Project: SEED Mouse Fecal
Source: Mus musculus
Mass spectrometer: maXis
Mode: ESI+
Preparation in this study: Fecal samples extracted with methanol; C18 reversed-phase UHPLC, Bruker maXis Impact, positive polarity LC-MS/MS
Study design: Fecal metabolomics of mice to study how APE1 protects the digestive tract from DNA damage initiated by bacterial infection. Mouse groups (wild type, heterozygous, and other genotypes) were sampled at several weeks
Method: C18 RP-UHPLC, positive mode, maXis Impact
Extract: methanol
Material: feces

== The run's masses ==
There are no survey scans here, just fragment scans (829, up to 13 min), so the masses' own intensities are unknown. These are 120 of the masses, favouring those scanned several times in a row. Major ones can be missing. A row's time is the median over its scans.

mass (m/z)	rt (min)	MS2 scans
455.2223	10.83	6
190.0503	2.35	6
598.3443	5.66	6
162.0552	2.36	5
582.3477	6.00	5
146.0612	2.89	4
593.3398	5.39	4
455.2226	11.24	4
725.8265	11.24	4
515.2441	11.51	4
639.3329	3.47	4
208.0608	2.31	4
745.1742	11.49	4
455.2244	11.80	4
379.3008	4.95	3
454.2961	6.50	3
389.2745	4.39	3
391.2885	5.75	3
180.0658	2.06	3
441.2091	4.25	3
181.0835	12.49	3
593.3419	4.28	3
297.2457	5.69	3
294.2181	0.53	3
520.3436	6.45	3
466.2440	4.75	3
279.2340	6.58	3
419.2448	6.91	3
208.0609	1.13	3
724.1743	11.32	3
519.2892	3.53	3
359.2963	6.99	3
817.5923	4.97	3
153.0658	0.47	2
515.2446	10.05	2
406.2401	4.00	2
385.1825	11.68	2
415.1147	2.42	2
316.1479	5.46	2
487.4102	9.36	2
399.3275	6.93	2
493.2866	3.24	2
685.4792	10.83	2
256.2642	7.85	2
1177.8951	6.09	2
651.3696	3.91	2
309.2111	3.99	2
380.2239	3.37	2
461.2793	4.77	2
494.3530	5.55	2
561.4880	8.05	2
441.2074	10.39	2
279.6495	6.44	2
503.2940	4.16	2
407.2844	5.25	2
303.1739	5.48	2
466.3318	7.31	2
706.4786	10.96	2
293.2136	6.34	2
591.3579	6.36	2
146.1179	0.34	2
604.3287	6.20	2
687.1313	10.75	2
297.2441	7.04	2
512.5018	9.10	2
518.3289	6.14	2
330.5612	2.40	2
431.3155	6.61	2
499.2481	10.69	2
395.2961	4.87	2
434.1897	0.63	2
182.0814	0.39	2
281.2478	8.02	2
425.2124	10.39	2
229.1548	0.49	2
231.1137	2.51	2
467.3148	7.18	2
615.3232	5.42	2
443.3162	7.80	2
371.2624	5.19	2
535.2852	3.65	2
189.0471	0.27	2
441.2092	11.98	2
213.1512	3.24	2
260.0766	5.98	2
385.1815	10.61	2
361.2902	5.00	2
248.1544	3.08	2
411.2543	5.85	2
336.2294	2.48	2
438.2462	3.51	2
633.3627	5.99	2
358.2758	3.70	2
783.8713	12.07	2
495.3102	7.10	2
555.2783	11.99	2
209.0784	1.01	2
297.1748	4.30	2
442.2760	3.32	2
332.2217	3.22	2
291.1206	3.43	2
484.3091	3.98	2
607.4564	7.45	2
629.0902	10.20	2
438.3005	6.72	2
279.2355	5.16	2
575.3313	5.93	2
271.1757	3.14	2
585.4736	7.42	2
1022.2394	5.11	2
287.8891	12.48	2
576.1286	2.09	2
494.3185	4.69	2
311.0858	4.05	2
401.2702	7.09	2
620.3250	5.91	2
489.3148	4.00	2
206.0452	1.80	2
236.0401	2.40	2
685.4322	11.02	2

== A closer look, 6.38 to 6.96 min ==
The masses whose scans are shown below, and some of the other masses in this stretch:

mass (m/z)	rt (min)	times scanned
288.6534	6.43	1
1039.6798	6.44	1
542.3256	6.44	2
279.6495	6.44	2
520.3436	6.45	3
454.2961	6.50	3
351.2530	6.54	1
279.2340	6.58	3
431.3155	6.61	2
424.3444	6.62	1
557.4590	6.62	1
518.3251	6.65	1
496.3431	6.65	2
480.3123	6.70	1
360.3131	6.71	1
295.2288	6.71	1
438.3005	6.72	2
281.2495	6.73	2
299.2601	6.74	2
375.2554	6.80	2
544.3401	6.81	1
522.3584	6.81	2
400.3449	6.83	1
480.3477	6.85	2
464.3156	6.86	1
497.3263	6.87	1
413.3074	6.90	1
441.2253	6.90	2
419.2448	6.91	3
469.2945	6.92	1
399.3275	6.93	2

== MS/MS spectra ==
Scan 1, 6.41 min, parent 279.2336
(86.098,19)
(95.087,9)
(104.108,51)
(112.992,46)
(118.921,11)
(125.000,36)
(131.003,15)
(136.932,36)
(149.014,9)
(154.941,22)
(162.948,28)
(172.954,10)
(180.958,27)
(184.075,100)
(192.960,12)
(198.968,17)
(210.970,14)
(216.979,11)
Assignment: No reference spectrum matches. No formula scored well. Fragments with one fitting formula: 95.087 C7H11+, 86.098 C5H12N+.

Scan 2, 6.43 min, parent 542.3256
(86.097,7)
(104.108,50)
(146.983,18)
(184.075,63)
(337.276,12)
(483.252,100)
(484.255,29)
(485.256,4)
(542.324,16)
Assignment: C26H50NNaO7P+; most likely C26H50NO7P as [M+Na]+. No structure assigned. Likely class: Glycerophospholipids.
Peak formulas, by exact mass: 86.097 = C5H12N+; 104.108 = C5H14NO+; 483.252 = C23H41NaO7P+ (C3H9N lost); 542.324 = C26H50NNaO7P+ precursor

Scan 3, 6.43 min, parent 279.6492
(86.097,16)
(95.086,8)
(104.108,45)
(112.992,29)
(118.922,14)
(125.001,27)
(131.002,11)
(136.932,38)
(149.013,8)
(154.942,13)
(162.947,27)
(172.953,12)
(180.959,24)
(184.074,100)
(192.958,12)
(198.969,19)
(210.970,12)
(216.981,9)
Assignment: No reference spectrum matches. No formula scored well.

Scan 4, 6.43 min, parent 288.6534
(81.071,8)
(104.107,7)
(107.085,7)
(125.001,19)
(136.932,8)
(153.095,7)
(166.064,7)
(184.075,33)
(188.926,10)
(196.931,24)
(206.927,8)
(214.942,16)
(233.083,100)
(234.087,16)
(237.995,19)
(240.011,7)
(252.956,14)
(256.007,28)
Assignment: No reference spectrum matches. No formula scored well. Fragments with one fitting formula: 81.071 C6H9+.

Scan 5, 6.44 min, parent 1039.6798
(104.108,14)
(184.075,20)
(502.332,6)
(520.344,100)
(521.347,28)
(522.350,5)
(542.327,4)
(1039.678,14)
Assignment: Elutes with scan 2, and the two masses fit one molecule, C26H50NO7P, as [M+Na]+ there and [2M+H]+ here. The ion is then C52H101N2O14P2+.

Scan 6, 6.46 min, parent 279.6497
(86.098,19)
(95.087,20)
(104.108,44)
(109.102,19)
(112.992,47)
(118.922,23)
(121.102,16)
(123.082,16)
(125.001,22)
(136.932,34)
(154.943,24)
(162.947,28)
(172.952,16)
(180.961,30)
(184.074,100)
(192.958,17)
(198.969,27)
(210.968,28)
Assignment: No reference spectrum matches. No formula scored well.

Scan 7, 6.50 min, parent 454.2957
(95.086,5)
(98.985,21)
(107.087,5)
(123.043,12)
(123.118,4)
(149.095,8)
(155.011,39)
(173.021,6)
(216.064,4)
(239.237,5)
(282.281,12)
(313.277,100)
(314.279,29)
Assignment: lysophosphatidylethanolamine; LPE 16:0; C21H44NO7P; [M+H]+.
Peak formulas, by exact mass: 95.086 = C7H11+; 98.985 = H4O4P+; 107.087 = C8H11+; 123.043 = C7H7O2+; 123.118 = C9H15+; 149.095 = C10H13O+; 155.011 = C3H8O5P+; 173.021 = C3H10O6P+; 239.237 = C16H31O+; 282.281 = C18H36NO+ (C3H9O6P lost); 313.277 = C19H37O3+ (C2H8NO4P lost)

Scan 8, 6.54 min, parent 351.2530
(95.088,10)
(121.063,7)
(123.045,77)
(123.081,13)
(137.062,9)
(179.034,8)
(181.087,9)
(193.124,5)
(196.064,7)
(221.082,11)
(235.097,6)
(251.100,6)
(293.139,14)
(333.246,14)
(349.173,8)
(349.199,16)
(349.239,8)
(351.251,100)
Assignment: C21H35O4+; most likely C21H34O4 as [M+H]+. No structure assigned. A better scan would help confirm this.
Peak formulas, by exact mass: 95.088 = C7H11+; 123.045 = C7H7O2+; 123.081 = C8H11O+; 137.062 = C8H9O2+; 181.087 = C10H13O3+ (C11H22O lost); 193.124 = C12H17O2+ (C9H18O2 lost); 333.246 = C21H33O3+ (H2O lost); 351.251 = C21H35O4+ precursor

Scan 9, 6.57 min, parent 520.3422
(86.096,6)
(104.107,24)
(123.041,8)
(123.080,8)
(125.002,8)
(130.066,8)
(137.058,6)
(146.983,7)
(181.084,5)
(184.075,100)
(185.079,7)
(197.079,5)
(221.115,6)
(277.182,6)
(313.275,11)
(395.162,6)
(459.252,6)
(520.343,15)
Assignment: Comes out with scan 2, and the two masses fit one molecule, C26H50NO7P, as [M+Na]+ there and [M+H]+ here. Tentatively the lipid LPC 18:2 (C26H50NO7P, [M+H]+).
Peak formulas, by exact mass: 86.096 = C5H12N+; 104.107 = C5H14NO+; 123.080 = C8H11O+; 125.002 = C2H6O4P+; 130.066 = C9H8N+; 146.983 = C4H4O4P+; 277.182 = C17H25O3+; 313.275 = C19H37O3+; 520.343 = C26H51NO7P+ precursor

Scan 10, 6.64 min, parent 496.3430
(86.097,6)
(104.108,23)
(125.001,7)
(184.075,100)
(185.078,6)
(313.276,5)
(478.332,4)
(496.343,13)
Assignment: LPC 16:0, C24H50NO7P, [M+H]+; lysophosphatidylcholine by its class-specific fragments.
Peak formulas, by exact mass: 86.097 = C5H12N+; 104.108 = C5H14NO+; 125.001 = C2H6O4P+; 313.276 = C19H37O3+ (C5H14NO4P lost); 478.332 = C24H49NO6P+ (H2O lost); 496.343 = C24H51NO7P+ precursor

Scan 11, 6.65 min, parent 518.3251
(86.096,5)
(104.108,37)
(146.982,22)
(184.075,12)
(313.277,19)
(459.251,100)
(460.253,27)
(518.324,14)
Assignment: Comes out with scan 10, and the two masses fit one molecule, C24H50NO7P, as [M+H]+ there and [M+Na]+ here. Level 3: C24H50NO7P | [M+Na]+ | LPC 16:0 or isomer.
Peak formulas, by exact mass: 86.096 = C5H12N+; 104.108 = C5H14NO+; 146.982 = C2H5NaO4P+; 313.277 = C19H37O3+; 459.251 = C21H41NaO7P+ (C3H9N lost); 518.324 = C24H50NNaO7P+ precursor

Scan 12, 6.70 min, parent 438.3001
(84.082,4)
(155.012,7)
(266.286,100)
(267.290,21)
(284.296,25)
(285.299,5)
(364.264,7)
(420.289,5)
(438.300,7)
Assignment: C21H44NO6P, [M+H]+: LPE O-16:1 or an isomer (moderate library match). Double-bond position and branching are not determined.
Peak formulas, by exact mass: 84.082 = C5H10N+; 266.286 = C18H36N+ (C3H9O6P lost); 284.296 = C18H38NO+ (C3H7O5P lost); 420.289 = C21H43NO5P+ (H2O lost); 438.300 = C21H45NO6P+ precursor

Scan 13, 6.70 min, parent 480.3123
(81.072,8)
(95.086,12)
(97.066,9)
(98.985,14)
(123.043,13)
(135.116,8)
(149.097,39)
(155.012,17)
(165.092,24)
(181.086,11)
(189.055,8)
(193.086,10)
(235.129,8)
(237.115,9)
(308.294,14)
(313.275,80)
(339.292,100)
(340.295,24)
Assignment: LPE 18:1, C23H46NO7P, [M+H]+; lysophosphatidylethanolamine by its class-specific fragments.
Peak formulas, by exact mass: 81.072 = C6H9+; 95.086 = C7H11+; 97.066 = C6H9O+; 98.985 = H4O4P+; 123.043 = C7H7O2+; 135.116 = C10H15+; 149.097 = C10H13O+; 165.092 = C10H13O2+; 181.086 = C10H13O3+; 193.086 = C11H13O3+; 237.115 = C13H17O4+; 308.294 = C20H38NO+ (C3H9O6P lost); 313.275 = C19H37O3+ (C4H10NO4P lost); 339.292 = C21H39O3+ (C2H8NO4P lost)

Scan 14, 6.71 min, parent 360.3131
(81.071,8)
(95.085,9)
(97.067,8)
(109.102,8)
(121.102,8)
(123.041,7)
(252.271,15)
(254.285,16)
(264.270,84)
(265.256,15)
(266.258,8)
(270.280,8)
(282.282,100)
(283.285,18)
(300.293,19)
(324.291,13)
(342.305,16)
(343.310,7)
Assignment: Tentatively the lipid Cer 20:0;O3 (C20H41NO4, [M+H]+).
Peak formulas, by exact mass: 81.071 = C6H9+; 95.085 = C7H11+; 109.102 = C8H13+; 121.102 = C9H13+; 252.271 = C17H34N+ (C3H8O4 lost); 254.285 = C17H36N+ (C3H6O4 lost); 264.270 = C18H34N+; 265.256 = C18H33O+; 270.280 = C17H36NO+ (C3H6O3 lost); 282.282 = C18H36NO+ (C2H6O3 lost); 300.293 = C18H38NO2+ (C2H4O2 lost); 324.291 = C20H38NO2+ (2 H2O lost); 342.305 = C20H40NO3+ (H2O lost)

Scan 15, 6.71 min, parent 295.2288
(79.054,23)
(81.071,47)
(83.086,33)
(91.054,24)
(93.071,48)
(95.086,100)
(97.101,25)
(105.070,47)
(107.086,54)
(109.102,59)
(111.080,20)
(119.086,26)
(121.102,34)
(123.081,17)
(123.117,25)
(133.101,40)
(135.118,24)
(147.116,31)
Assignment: C18H31O3+; most likely C18H32O4 as [M+H-H2O]+. No structure assigned. A better scan would help confirm this.
Peak formulas, by exact mass: 79.054 = C6H7+; 81.071 = C6H9+; 83.086 = C6H11+; 91.054 = C7H7+; 93.071 = C7H9+; 95.086 = C7H11+; 97.101 = C7H13+ (C11H18O3 lost); 105.070 = C8H9+ (C10H22O3 lost); 107.086 = C8H11+ (C10H20O3 lost); 109.102 = C8H13+ (C10H18O3 lost); 111.080 = C7H11O+ (C11H20O2 lost); 119.086 = C9H11+ (C9H20O3 lost); 121.102 = C9H13+ (C9H18O3 lost); 123.081 = C8H11O+ (C10H20O2 lost); 123.117 = C9H15+ (C9H16O3 lost); 133.101 = C10H13+ (C8H18O3 lost); 135.118 = C10H15+ (C8H16O3 lost); 147.116 = C11H15+ (C7H16O3 lost)

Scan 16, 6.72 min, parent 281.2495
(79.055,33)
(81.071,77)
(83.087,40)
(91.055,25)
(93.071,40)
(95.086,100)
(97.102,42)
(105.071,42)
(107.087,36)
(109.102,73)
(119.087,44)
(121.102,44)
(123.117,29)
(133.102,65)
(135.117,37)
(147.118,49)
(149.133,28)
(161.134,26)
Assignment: Composition C18H33O2+; not identified further.
Peak formulas, by exact mass: 79.055 = C6H7+; 81.071 = C6H9+; 83.087 = C6H11+ (C12H22O2 lost); 91.055 = C7H7+; 93.071 = C7H9+ (C11H24O2 lost); 95.086 = C7H11+ (C11H22O2 lost); 97.102 = C7H13+ (C11H20O2 lost); 105.071 = C8H9+; 107.087 = C8H11+ (C10H22O2 lost); 109.102 = C8H13+ (C10H20O2 lost); 119.087 = C9H11+; 121.102 = C9H13+ (C9H20O2 lost); 123.117 = C9H15+ (C9H18O2 lost); 133.102 = C10H13+; 135.117 = C10H15+ (C8H18O2 lost); 147.118 = C11H15+; 149.133 = C11H17+ (C7H16O2 lost)

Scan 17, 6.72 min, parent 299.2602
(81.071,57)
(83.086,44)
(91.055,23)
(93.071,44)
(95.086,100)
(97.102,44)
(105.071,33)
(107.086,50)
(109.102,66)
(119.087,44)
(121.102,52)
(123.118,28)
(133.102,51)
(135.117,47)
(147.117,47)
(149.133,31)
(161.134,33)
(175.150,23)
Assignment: Tentatively the lipid FA 18:1;O (C18H34O3, [M+H]+).
Peak formulas, by exact mass: 81.071 = C6H9+; 83.086 = C6H11+; 91.055 = C7H7+; 93.071 = C7H9+; 95.086 = C7H11+; 97.102 = C7H13+; 105.071 = C8H9+; 107.086 = C8H11+; 109.102 = C8H13+ (C10H22O3 lost); 119.087 = C9H11+; 121.102 = C9H13+; 123.118 = C9H15+ (C9H20O3 lost); 133.102 = C10H13+; 135.117 = C10H15+; 147.117 = C11H15+; 149.133 = C11H17+; 161.134 = C12H17+

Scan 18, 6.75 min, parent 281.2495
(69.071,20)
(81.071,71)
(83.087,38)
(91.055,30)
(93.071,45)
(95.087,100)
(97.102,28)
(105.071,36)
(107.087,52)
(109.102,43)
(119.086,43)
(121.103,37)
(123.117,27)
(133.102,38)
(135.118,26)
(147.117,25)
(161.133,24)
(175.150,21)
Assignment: Elutes with scan 17, and the two masses fit one molecule, C18H34O3, as [M+H]+ there and [M+H-H2O]+ here. Tentatively the lipid FA 18:1;O (C18H34O3, [M+H-H2O]+).
Peak formulas, by exact mass: 69.071 = C5H9+; 81.071 = C6H9+; 83.087 = C6H11+ (C12H22O2 lost); 91.055 = C7H7+; 93.071 = C7H9+ (C11H24O2 lost); 95.087 = C7H11+ (C11H22O2 lost); 97.102 = C7H13+ (C11H20O2 lost); 105.071 = C8H9+; 107.087 = C8H11+ (C10H22O2 lost); 109.102 = C8H13+ (C10H20O2 lost); 119.086 = C9H11+; 121.103 = C9H13+ (C9H20O2 lost); 123.117 = C9H15+ (C9H18O2 lost); 133.102 = C10H13+; 135.118 = C10H15+ (C8H18O2 lost); 147.117 = C11H15+

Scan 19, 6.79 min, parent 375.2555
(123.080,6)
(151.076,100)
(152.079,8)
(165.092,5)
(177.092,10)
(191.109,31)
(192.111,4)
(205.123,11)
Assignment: [M+H]+ of C23H34O4; best candidate, uncertain: CC(=CCCC1(C)CCc2cc(O)c(C)c(C)c2O1)CCCC(C)C(=O)O.
Candidates for C23H34O4 [M+H]+, with the chance of each: CC(=CCCC1(C)CCc2cc(O)c(C)c(C)c2O1)CCCC(C)C(=O)O, p=0.59; not listed, p=0.41
Peak formulas, by exact mass: 123.080 = C8H11O+; 151.076 = C9H11O2+; 165.092 = C10H13O2+; 177.092 = C11H13O2+ (C12H22O2 lost); 191.109 = C12H15O2+ (C11H20O2 lost); 205.123 = C13H17O2+ (C10H18O2 lost)

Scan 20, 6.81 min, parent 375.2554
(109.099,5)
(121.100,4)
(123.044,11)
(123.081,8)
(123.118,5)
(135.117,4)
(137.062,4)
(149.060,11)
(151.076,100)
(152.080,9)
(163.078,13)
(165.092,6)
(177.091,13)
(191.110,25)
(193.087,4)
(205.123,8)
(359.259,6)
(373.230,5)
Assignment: [M+H]+ of C23H34O4; best candidate, uncertain: CC(=CCCC1(C)CCc2cc(O)c(C)c(C)c2O1)CCCC(C)C(=O)O.
Candidates for C23H34O4 [M+H]+, with the chance of each: CC(=CCCC1(C)CCc2cc(O)c(C)c(C)c2O1)CCCC(C)C(=O)O, p=0.56; not listed, p=0.44
Peak formulas, by exact mass: 121.100 = C9H13+; 123.044 = C7H7O2+; 123.081 = C8H11O+; 123.118 = C9H15+; 135.117 = C10H15+; 137.062 = C8H9O2+; 149.060 = C9H9O2+; 151.076 = C9H11O2+; 163.078 = C10H11O2+; 165.092 = C10H13O2+; 177.091 = C11H13O2+ (C12H22O2 lost); 193.087 = C11H13O3+ (C12H22O lost); 205.123 = C13H17O2+ (C10H18O2 lost)

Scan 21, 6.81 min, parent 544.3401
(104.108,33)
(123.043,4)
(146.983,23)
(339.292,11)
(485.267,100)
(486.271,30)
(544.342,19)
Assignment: C26H52NNaO7P+; most likely C26H52NO7P as [M+Na]+. No structure assigned.
Peak formulas, by exact mass: 104.108 = C5H14NO+; 146.983 = C2H5NaO4P+; 485.267 = C23H43NaO7P+ (C3H9N lost); 544.342 = C26H52NNaO7P+ precursor

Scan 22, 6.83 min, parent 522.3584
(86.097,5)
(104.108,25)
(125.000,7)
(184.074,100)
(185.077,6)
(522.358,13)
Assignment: Comes out with scan 21, and together they fit one molecule, C26H52NO7P, as [M+Na]+ there and [M+H]+ here. Lipid: LPC 18:1 (C26H52NO7P, [M+H]+).
Peak formulas, by exact mass: 86.097 = C5H12N+; 104.108 = C5H14NO+; 125.000 = C2H6O4P+; 522.358 = C26H53NO7P+ precursor

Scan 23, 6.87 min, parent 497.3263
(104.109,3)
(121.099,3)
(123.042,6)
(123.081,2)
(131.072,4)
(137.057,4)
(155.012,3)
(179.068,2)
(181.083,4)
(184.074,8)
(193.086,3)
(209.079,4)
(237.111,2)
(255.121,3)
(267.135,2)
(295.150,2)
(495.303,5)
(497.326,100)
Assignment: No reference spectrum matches. No formula scored well. Fragments with one fitting formula: 104.109 C5H14NO+. Possible markers: 104.109 (choline).

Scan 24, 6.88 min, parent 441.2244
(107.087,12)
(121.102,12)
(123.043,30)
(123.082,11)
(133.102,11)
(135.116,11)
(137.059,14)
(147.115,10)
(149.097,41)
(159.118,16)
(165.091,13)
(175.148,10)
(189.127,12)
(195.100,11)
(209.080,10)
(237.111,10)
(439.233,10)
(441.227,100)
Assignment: Ion formula probably C24H34NaO6+. A better scan would help confirm this.
Peak formulas, by exact mass: 107.087 = C8H11+; 121.102 = C9H13+; 123.082 = C8H11O+; 133.102 = C10H13+; 149.097 = C10H13O+; 159.118 = C12H15+; 441.227 = C24H34NaO6+ precursor

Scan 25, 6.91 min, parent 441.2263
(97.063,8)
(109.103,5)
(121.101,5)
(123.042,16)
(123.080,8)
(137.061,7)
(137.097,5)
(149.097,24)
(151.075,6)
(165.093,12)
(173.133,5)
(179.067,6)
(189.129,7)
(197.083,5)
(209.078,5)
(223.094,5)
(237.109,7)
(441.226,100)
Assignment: Ion formula probably C24H34NaO6+. A better scan would help confirm this.
Peak formulas, by exact mass: 97.063 = C4H10NaO+; 109.103 = C8H13+; 121.101 = C9H13+; 123.042 = C5H8NaO2+; 137.061 = C8H9O2+; 137.097 = C9H13O+; 149.097 = C10H13O+; 165.093 = C10H13O2+; 173.133 = C13H17+; 179.067 = C8H12NaO3+; 189.129 = C13H17O+; 197.083 = C10H13O4+; 209.078 = C9H14NaO4+; 223.094 = C10H16NaO4+; 237.109 = C11H18NaO4+; 441.226 = C24H34NaO6+ precursor

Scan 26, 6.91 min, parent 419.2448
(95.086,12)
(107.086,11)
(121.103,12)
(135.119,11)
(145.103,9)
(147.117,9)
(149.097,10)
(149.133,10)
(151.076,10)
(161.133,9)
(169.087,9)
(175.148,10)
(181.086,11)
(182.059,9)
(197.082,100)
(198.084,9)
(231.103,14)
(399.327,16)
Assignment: Composition C24H35O6+; not identified further. A better scan would help confirm this.
Peak formulas, by exact mass: 95.086 = C7H11+; 107.086 = C8H11+; 121.103 = C9H13+; 135.119 = C10H15+; 145.103 = C11H13+; 147.117 = C11H15+; 149.097 = C10H13O+; 149.133 = C11H17+; 151.076 = C9H11O2+; 161.133 = C12H17+; 169.087 = C9H13O3+; 175.148 = C13H19+; 181.086 = C10H13O3+; 197.082 = C10H13O4+; 231.103 = C14H15O3+ (C10H20O3 lost)

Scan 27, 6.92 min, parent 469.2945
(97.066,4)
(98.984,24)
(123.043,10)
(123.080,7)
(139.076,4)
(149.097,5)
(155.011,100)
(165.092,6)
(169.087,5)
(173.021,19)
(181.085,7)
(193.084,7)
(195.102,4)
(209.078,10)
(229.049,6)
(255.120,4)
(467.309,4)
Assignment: Likely the lipid LPG O-16:1 (C22H45O8P, [M+H]+). A better scan would help confirm this.
Peak formulas, by exact mass: 97.066 = C6H9O+; 98.984 = H4O4P+; 123.043 = C7H7O2+; 123.080 = C8H11O+; 139.076 = C8H11O2+; 149.097 = C10H13O+; 155.011 = C3H8O5P+; 165.092 = C10H13O2+; 169.087 = C9H13O3+; 173.021 = C3H10O6P+; 181.085 = C10H13O3+; 195.102 = C11H15O3+

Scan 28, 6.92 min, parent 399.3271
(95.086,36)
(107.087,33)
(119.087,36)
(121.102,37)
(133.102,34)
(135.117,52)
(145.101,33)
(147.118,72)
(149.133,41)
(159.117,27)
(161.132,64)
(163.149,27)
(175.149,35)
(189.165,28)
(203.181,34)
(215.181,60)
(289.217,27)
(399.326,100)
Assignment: Level 3: related to the [M+H-2H2O]+ ion of 5beta-Cholestane-3alpha,7alpha,26-triol, CC(CO)CCCC(C)C1CCC2C3C(O)CC4CC(O)CCC4(C)C3CCC12C, with +O -H2 (+13.9793 Da). That gives C27H43O2+. Suggests CH2 oxidized to a carbonyl. Treat the relationship as a lead only.
Peak formulas, by exact mass: 95.086 = C7H11+; 107.087 = C8H11+; 119.087 = C9H11+; 121.102 = C9H13+; 133.102 = C10H13+; 135.117 = C10H15+; 145.101 = C11H13+; 147.118 = C11H15+; 149.133 = C11H17+; 159.117 = C12H15+; 161.132 = C12H17+; 163.149 = C12H19+; 175.149 = C13H19+; 189.165 = C14H21+; 203.181 = C15H23+ (C12H20O2 lost); 215.181 = C16H23+ (C11H20O2 lost); 289.217 = C19H29O2+ (C8H14 lost); 399.326 = C27H43O2+ precursor

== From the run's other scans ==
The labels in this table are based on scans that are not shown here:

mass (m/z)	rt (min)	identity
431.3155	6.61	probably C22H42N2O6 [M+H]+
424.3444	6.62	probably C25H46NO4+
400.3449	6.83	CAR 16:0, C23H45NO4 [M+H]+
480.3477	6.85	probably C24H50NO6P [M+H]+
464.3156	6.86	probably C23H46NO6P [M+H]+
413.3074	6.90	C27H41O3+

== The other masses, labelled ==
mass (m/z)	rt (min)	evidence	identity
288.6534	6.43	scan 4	unlabelled
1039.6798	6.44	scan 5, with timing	probably [2M+H]+ of the molecule that gives 520.3436 (tentatively LPC 18:2)
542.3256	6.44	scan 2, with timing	probably [M+Na]+ of the molecule that gives 520.3436 (tentatively LPC 18:2)
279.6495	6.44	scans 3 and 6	unlabelled
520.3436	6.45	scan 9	tentatively LPC 18:2, C26H50NO7P [M+H]+
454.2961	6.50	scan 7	LPE 16:0, C21H44NO7P [M+H]+
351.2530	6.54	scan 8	probably C21H34O4 [M+H]+
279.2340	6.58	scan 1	unlabelled
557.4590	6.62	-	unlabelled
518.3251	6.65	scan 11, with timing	probably [M+Na]+ of the molecule that gives 496.3431 (LPC 16:0)
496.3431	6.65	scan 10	LPC 16:0, C24H50NO7P [M+H]+
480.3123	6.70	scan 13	LPE 18:1, C23H46NO7P [M+H]+
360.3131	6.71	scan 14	tentatively Cer 20:0;O3, C20H41NO4 [M+H]+
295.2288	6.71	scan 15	probably C18H32O4 [M+H-H2O]+
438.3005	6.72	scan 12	tentatively LPE O-16:1 or an isomer, C21H44NO6P [M+H]+
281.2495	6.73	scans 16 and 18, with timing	probably [M+H-H2O]+ of the molecule that gives 299.2601 (tentatively FA 18:1;O)
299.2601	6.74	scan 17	tentatively FA 18:1;O, C18H34O3 [M+H]+
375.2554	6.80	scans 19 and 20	tentatively CC(=CCCC1(C)CCc2cc(O)c(C)c(C)c2O1)CCCC(C)C(=O)O, C23H34O4 [M+H]+
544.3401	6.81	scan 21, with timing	probably [M+Na]+ of the molecule that gives 522.3584 (LPC 18:1)
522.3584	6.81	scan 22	LPC 18:1, C26H52NO7P [M+H]+
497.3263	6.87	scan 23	unlabelled
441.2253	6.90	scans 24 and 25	tentatively C24H34NaO6+
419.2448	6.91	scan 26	probably C24H35O6+
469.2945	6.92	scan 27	likely LPG O-16:1, C22H45O8P [M+H]+
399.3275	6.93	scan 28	C27H43O2+

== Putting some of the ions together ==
- At 6.45 min, 3 masses probably come from one molecule, tentatively LPC 18:2 (C26H50NO7P): 520.3436 [M+H]+, 542.3256 [M+Na]+ and 1039.6798 [2M+H]+.
- At 6.65 min, 2 masses probably come from one molecule, LPC 16:0 (C24H50NO7P): 496.3431 [M+H]+ and 518.3251 [M+Na]+.
- At 6.74 min, 2 masses probably come from one molecule, tentatively FA 18:1;O (C18H34O3): 299.2601 [M+H]+ and 281.2495 [M+H-H2O]+.
- At 6.81 min, 2 masses probably come from one molecule, LPC 18:1 (C26H52NO7P): 522.3584 [M+H]+ and 544.3401 [M+Na]+.